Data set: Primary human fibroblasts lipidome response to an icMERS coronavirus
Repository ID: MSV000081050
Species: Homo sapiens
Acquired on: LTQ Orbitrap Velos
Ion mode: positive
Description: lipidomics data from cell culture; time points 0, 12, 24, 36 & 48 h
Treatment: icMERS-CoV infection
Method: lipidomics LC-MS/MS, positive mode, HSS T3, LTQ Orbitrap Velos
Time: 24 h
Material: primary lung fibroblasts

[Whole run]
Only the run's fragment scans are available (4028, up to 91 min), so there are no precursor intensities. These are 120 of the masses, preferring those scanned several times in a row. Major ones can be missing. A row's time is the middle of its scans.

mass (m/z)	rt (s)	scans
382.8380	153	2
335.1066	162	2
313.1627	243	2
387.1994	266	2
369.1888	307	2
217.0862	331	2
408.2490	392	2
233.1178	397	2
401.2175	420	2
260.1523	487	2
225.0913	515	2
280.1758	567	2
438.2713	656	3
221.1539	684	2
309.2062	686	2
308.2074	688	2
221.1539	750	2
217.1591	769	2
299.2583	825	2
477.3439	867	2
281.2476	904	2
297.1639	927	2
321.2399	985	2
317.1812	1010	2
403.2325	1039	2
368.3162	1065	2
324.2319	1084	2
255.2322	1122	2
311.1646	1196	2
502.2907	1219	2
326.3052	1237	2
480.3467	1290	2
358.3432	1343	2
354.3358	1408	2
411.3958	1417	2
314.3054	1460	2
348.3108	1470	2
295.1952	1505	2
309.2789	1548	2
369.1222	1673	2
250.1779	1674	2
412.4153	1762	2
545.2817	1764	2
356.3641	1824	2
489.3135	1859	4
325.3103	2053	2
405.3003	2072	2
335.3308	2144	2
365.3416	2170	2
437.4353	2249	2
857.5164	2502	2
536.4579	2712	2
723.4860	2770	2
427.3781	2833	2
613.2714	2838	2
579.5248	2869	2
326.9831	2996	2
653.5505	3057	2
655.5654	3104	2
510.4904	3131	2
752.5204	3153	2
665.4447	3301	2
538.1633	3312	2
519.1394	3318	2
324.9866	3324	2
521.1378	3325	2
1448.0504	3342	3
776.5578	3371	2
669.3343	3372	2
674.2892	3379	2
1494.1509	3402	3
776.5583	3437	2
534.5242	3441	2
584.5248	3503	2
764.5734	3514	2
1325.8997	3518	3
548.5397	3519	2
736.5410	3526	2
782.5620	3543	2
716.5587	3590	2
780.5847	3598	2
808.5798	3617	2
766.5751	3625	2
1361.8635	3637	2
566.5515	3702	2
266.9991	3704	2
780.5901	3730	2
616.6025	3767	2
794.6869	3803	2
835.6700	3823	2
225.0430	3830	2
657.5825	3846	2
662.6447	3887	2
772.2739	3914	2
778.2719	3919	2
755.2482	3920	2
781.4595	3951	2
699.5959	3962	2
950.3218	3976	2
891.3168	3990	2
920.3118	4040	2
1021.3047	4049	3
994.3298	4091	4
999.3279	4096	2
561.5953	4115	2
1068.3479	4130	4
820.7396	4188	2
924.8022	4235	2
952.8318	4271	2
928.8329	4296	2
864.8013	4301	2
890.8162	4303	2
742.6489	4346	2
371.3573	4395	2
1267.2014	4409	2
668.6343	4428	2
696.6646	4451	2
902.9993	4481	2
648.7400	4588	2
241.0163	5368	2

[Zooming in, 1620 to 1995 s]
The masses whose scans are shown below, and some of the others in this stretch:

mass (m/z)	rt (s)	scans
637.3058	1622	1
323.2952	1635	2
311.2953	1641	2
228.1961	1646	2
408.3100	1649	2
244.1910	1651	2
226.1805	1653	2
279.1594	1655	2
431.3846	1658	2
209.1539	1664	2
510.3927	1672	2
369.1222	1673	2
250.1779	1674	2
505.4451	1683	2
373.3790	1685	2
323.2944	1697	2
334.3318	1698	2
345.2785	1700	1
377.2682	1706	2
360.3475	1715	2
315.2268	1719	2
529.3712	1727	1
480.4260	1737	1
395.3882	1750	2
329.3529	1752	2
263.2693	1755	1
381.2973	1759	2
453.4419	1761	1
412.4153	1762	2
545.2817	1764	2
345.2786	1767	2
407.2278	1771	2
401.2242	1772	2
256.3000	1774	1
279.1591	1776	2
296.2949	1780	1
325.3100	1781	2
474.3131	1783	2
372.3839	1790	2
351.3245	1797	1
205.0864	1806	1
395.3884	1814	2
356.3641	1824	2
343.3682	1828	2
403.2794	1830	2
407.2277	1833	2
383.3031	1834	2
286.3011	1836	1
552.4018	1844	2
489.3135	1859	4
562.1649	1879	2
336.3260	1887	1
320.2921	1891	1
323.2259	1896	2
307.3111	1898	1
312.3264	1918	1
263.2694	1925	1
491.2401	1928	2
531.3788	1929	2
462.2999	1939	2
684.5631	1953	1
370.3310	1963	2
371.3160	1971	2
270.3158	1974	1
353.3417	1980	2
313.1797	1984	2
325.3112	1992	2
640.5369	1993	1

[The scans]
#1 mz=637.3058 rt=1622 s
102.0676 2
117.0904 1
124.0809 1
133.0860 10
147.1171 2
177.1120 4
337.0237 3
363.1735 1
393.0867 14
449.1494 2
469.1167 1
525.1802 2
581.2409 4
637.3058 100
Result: Fragments with one fitting formula: 147.1171 C11H15+, 133.0860 C6H13O3+. No confident formula. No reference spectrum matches.

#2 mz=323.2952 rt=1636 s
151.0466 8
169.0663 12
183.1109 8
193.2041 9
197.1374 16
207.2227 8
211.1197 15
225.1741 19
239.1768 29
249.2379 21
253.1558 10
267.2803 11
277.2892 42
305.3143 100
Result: Composition C21H39O2+; not identified further. This scan alone may not settle the call. Some main peaks are unassigned, so the spectrum may be mixed.

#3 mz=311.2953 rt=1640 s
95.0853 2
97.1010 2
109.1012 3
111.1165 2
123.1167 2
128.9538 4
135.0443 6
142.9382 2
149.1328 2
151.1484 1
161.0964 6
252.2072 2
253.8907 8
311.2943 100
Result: Likely formula C20H38O2 ([M+H]+, ion C20H39O2+).

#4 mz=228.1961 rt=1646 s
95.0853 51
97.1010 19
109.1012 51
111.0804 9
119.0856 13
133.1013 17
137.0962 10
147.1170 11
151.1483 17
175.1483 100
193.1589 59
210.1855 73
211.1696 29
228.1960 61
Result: Composition C13H26NO2+; not identified further. Likely class: Fatty Acyls.
Fragment ions:
- 228.1960 C13H26NO2+ precursor
- 211.1696 C13H23O2+ loss of NH3
- 210.1855 C13H24NO+ loss of H2O
- 193.1589 C13H21O+ loss of H2O + NH3
- 175.1483 C13H19+ loss of 2 H2O + NH3
- 151.1483 C11H19+ loss of C2H7NO2
- 147.1170 C11H15+
- 133.1013 C10H13+
- 119.0856 C9H11+
- 111.0804 C7H11O+ loss of C6H15NO
- 109.1012 C8H13+ loss of C5H13NO2
- 97.1010 C7H13+ loss of C6H13NO2
- 95.0853 C7H11+ loss of C6H15NO2

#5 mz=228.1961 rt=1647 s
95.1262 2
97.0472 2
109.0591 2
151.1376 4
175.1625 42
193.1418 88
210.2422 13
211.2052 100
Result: Composition C13H26NO2+; not identified further. Some main peaks are unassigned, so the spectrum may be mixed.

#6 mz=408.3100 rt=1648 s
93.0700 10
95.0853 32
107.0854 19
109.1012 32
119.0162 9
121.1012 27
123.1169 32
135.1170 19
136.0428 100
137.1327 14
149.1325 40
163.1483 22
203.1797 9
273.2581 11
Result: Fragments with one fitting formula: 163.1483 C12H19+, 149.1325 C11H17+, 137.1327 C10H17+, 135.1170 C10H15+, 123.1169 C9H15+, 121.1012 C9H13+, 109.1012 C8H13+, 107.0854 C8H11+, 95.0853 C7H11+, 93.0700 C7H9+. No confident formula. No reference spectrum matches.

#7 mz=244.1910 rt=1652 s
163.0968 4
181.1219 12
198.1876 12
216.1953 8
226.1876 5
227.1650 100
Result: Composition C13H26NO3+; not identified further.
Fragment ions:
- 227.1650 C13H23O3+ loss of NH3
- 216.1953 C12H26NO2+ loss of CO
- 181.1219 C11H17O2+

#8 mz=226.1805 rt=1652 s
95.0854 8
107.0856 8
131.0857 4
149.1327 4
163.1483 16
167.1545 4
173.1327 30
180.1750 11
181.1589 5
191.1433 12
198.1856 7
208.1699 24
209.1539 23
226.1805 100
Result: Composition C13H24NO2+; not identified further.
Fragment ions:
- 226.1805 C13H24NO2+ precursor
- 209.1539 C13H21O2+ loss of NH3
- 208.1699 C13H22NO+ loss of H2O
- 198.1856 C12H24NO+ loss of CO
- 191.1433 C13H19O+ loss of H2O + NH3
- 181.1589 C12H21O+ loss of CH3NO
- 180.1750 C12H22N+ loss of CH2O2
- 173.1327 C13H17+ loss of 2 H2O + NH3
- 163.1483 C12H19+ loss of CH5NO2
- 149.1327 C11H17+ loss of C2H7NO2
- 131.0857 C10H11+
- 107.0856 C8H11+ loss of C5H13NO2
- 95.0854 C7H11+ loss of C6H13NO2

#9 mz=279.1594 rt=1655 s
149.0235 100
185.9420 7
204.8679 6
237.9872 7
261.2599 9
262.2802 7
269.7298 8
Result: Likely formula C16H22O4 ([M+H]+, ion C16H23O4+).
Fragment ions:
- 149.0235 C8H5O3+ loss of C8H18O

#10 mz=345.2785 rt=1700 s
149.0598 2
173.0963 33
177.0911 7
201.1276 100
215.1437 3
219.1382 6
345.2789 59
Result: Composition C23H37O2+; not identified further.
Fragment ions:
- 345.2789 C23H37O2+ precursor
- 219.1382 C14H19O2+ loss of C9H18
- 201.1276 C14H17O+ loss of C9H20O
- 177.0911 C11H13O2+ loss of C12H24
- 173.0963 C12H13O+ loss of C11H24O

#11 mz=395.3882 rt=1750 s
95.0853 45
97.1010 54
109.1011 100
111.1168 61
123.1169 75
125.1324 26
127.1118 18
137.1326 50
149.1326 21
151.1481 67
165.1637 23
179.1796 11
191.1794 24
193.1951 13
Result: Likely formula C26H50O2 ([M+H]+, ion C26H51O2+).
Fragment ions:
- 193.1951 C14H25+
- 191.1794 C14H23+
- 179.1796 C13H23+
- 165.1637 C12H21+
- 151.1481 C11H19+
- 149.1326 C11H17+
- 137.1326 C10H17+
- 127.1118 C8H15O+
- 125.1324 C9H17+
- 123.1169 C9H15+
- 111.1168 C8H15+
- 109.1011 C8H13+
- 97.1010 C7H13+
- 95.0853 C7H11+

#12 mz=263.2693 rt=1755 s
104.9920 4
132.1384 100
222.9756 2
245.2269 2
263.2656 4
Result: Tentative composition C14H35N2O2+. This scan alone may not settle the call.
Fragment ions:
- 132.1384 C7H18NO+ loss of C7H17NO

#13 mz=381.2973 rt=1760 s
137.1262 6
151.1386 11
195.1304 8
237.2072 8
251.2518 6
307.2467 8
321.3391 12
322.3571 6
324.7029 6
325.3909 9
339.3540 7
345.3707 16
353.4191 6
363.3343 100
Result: Tentative composition C21H42NaO4+. This scan alone may not settle the call. Some main peaks are unassigned, so the spectrum may be mixed.

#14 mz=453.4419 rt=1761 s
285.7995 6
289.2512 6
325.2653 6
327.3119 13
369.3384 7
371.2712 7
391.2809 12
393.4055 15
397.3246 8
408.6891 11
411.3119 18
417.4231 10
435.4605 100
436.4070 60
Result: Composition C28H57N2O2+; not identified further. This scan alone may not settle the call. Some main peaks are unassigned, so the spectrum may be mixed.

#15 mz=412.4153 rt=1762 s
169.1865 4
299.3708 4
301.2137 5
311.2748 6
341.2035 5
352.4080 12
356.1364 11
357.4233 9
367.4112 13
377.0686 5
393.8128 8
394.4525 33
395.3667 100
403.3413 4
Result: Tentative composition C26H54NO2+. Some main peaks are unassigned, so the spectrum may be mixed.

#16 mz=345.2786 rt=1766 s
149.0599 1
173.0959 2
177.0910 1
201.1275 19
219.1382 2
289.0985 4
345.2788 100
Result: Composition C23H37O2+; not identified further.
Fragment ions:
- 345.2788 C23H37O2+ precursor
- 219.1382 C14H19O2+ loss of C9H18
- 201.1275 C14H17O+ loss of C9H20O
- 173.0959 C12H13O+ loss of C11H24O
- 149.0599 C9H9O2+ loss of C14H28

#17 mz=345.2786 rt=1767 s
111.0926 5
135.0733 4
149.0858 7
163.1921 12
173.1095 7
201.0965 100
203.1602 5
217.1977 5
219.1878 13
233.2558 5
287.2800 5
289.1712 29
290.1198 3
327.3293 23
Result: Composition C23H37O2+; not identified further. This scan alone may not settle the call. Some main peaks are unassigned, so the spectrum may be mixed.

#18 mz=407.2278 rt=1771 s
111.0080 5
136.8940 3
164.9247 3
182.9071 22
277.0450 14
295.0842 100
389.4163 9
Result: Composition C20H39O4S2+; not identified further. This scan alone may not settle the call. Some main peaks are unassigned, so the spectrum may be mixed.

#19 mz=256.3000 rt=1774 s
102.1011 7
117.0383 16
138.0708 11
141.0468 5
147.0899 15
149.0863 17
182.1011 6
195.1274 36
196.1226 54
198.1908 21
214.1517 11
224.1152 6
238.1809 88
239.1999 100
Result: Tentative composition C17H38N+. Some main peaks are unassigned, so the spectrum may be mixed.

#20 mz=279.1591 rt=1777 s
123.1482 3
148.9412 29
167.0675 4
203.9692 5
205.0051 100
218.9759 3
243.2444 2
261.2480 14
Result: Composition C16H23O4+; not identified further. This scan alone may not settle the call. Some main peaks are unassigned, so the spectrum may be mixed.

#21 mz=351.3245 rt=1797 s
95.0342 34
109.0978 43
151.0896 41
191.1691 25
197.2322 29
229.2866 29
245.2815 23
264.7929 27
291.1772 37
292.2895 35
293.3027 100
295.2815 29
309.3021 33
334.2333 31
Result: No confident formula. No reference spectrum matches.

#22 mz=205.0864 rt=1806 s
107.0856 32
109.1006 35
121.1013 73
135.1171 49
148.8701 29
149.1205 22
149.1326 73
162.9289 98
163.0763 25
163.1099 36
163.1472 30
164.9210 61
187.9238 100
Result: Neutral losses: C2H2O to 163.0763. Fragments with one fitting formula: 107.0856 C8H11+. No confident formula. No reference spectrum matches.

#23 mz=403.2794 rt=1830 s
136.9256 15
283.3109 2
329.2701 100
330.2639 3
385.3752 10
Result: Tentative formulas, best first: C20H39N2O6+, score 0.20. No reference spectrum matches.

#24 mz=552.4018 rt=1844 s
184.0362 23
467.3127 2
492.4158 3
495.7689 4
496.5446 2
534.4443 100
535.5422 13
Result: Tentative composition C28H59NO7P+. Some main peaks are unassigned, so the spectrum may be mixed.

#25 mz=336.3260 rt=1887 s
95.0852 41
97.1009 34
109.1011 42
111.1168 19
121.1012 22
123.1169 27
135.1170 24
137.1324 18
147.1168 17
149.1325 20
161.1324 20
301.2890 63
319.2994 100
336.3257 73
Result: Tentatively the lipid FA 22:2 amide (C22H41NO, [M+H]+).
Fragment ions:
- 336.3257 C22H42NO+ precursor
- 319.2994 C22H39O+ loss of NH3
- 301.2890 C22H37+ loss of H2O + NH3
- 161.1324 C12H17+
- 149.1325 C11H17+ loss of C11H25NO
- 147.1168 C11H15+
- 137.1324 C10H17+ loss of C12H25NO
- 135.1170 C10H15+
- 123.1169 C9H15+
- 121.1012 C9H13+
- 111.1168 C8H15+
- 109.1011 C8H13+
- 97.1009 C7H13+
- 95.0852 C7H11+

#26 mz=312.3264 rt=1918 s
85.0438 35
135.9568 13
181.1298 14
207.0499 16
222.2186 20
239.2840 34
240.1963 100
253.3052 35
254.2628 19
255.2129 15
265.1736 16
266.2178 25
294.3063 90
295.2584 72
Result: Tentative composition C20H42NO+. Some main peaks are unassigned, so the spectrum may be mixed.

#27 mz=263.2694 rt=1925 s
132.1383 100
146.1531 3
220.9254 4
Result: Composition C14H35N2O2+; not identified further.
Fragment ions:
- 132.1383 C7H18NO+ loss of C7H17NO

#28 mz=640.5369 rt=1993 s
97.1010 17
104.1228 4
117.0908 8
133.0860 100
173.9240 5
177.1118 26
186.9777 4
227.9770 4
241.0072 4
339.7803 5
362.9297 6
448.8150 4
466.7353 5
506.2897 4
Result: Likely formula C34H70O9 ([M+NH4]+, ion C34H74NO9+).
Candidates for C34H70O9 [M+NH4]+, with the chance of each:
- CCCCCCCCCCCCCCCCCCOCCOCCOCCOCCOCCOCCOCCOCCO: 0.51
- other: 0.49
Fragment ions:
- 117.0908 C6H13O2+
- 97.1010 C7H13+

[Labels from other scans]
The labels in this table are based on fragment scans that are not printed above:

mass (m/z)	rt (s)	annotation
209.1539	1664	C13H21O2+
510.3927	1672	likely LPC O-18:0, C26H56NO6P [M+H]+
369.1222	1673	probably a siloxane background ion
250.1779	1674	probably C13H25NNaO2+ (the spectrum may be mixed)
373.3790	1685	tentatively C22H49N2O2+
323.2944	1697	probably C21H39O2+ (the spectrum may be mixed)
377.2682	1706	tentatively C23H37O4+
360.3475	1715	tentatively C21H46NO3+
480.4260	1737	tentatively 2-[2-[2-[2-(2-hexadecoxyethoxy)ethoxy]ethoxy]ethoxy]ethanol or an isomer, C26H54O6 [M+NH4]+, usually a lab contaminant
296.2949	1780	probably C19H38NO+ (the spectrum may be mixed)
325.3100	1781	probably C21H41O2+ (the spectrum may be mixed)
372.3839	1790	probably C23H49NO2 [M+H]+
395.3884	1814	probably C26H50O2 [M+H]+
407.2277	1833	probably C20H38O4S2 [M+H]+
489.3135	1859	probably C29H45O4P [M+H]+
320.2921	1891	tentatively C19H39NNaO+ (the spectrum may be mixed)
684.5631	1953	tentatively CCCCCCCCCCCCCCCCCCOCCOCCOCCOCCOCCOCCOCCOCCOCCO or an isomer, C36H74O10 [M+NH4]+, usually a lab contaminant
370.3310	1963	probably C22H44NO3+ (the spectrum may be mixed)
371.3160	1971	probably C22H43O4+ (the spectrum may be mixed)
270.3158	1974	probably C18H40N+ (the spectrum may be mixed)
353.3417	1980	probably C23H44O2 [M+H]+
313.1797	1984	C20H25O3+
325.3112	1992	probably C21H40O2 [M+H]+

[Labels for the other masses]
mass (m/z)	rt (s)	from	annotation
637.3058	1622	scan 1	unknown
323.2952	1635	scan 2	probably C21H39O2+ (the spectrum may be mixed)
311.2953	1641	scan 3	probably C20H38O2 [M+H]+
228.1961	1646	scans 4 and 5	C13H26NO2+
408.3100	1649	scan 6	unknown
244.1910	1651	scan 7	C13H26NO3+
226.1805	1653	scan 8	C13H24NO2+
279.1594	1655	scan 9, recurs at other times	probably C16H22O4 [M+H]+ (perhaps background, or a peak's tail)
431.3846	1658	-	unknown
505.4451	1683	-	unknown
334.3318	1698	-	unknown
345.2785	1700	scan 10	C23H37O2+
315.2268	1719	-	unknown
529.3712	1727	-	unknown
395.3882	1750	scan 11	probably C26H50O2 [M+H]+
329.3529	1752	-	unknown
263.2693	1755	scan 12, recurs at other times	tentatively C14H35N2O2+ (perhaps background, or a peak's tail)
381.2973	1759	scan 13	tentatively C21H42NaO4+ (the spectrum may be mixed)
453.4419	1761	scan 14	probably C28H57N2O2+ (the spectrum may be mixed)
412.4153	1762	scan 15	tentatively C26H54NO2+ (the spectrum may be mixed)
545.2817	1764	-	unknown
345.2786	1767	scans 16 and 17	C23H37O2+
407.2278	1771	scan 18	probably C20H39O4S2+ (the spectrum may be mixed)
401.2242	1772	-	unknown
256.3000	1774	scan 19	tentatively C17H38N+ (the spectrum may be mixed)
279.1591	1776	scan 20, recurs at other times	probably C16H23O4+ (the spectrum may be mixed) (perhaps background, or a peak's tail)
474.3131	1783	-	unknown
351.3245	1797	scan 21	unknown
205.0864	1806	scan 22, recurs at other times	unknown (perhaps background, or a peak's tail)
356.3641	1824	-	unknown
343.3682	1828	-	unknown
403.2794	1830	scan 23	unknown
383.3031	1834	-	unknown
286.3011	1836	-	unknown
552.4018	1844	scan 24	tentatively C28H59NO7P+ (the spectrum may be mixed)
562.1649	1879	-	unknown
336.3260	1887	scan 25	tentatively FA 22:2 amide, C22H41NO [M+H]+, usually a lab contaminant
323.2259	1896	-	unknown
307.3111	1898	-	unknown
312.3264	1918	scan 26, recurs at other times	tentatively C20H42NO+ (the spectrum may be mixed) (perhaps background, or a peak's tail)
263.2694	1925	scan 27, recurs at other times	C14H35N2O2+ (perhaps background, or a peak's tail)
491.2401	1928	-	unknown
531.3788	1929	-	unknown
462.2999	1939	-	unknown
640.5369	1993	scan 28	probably C34H70O9 [M+NH4]+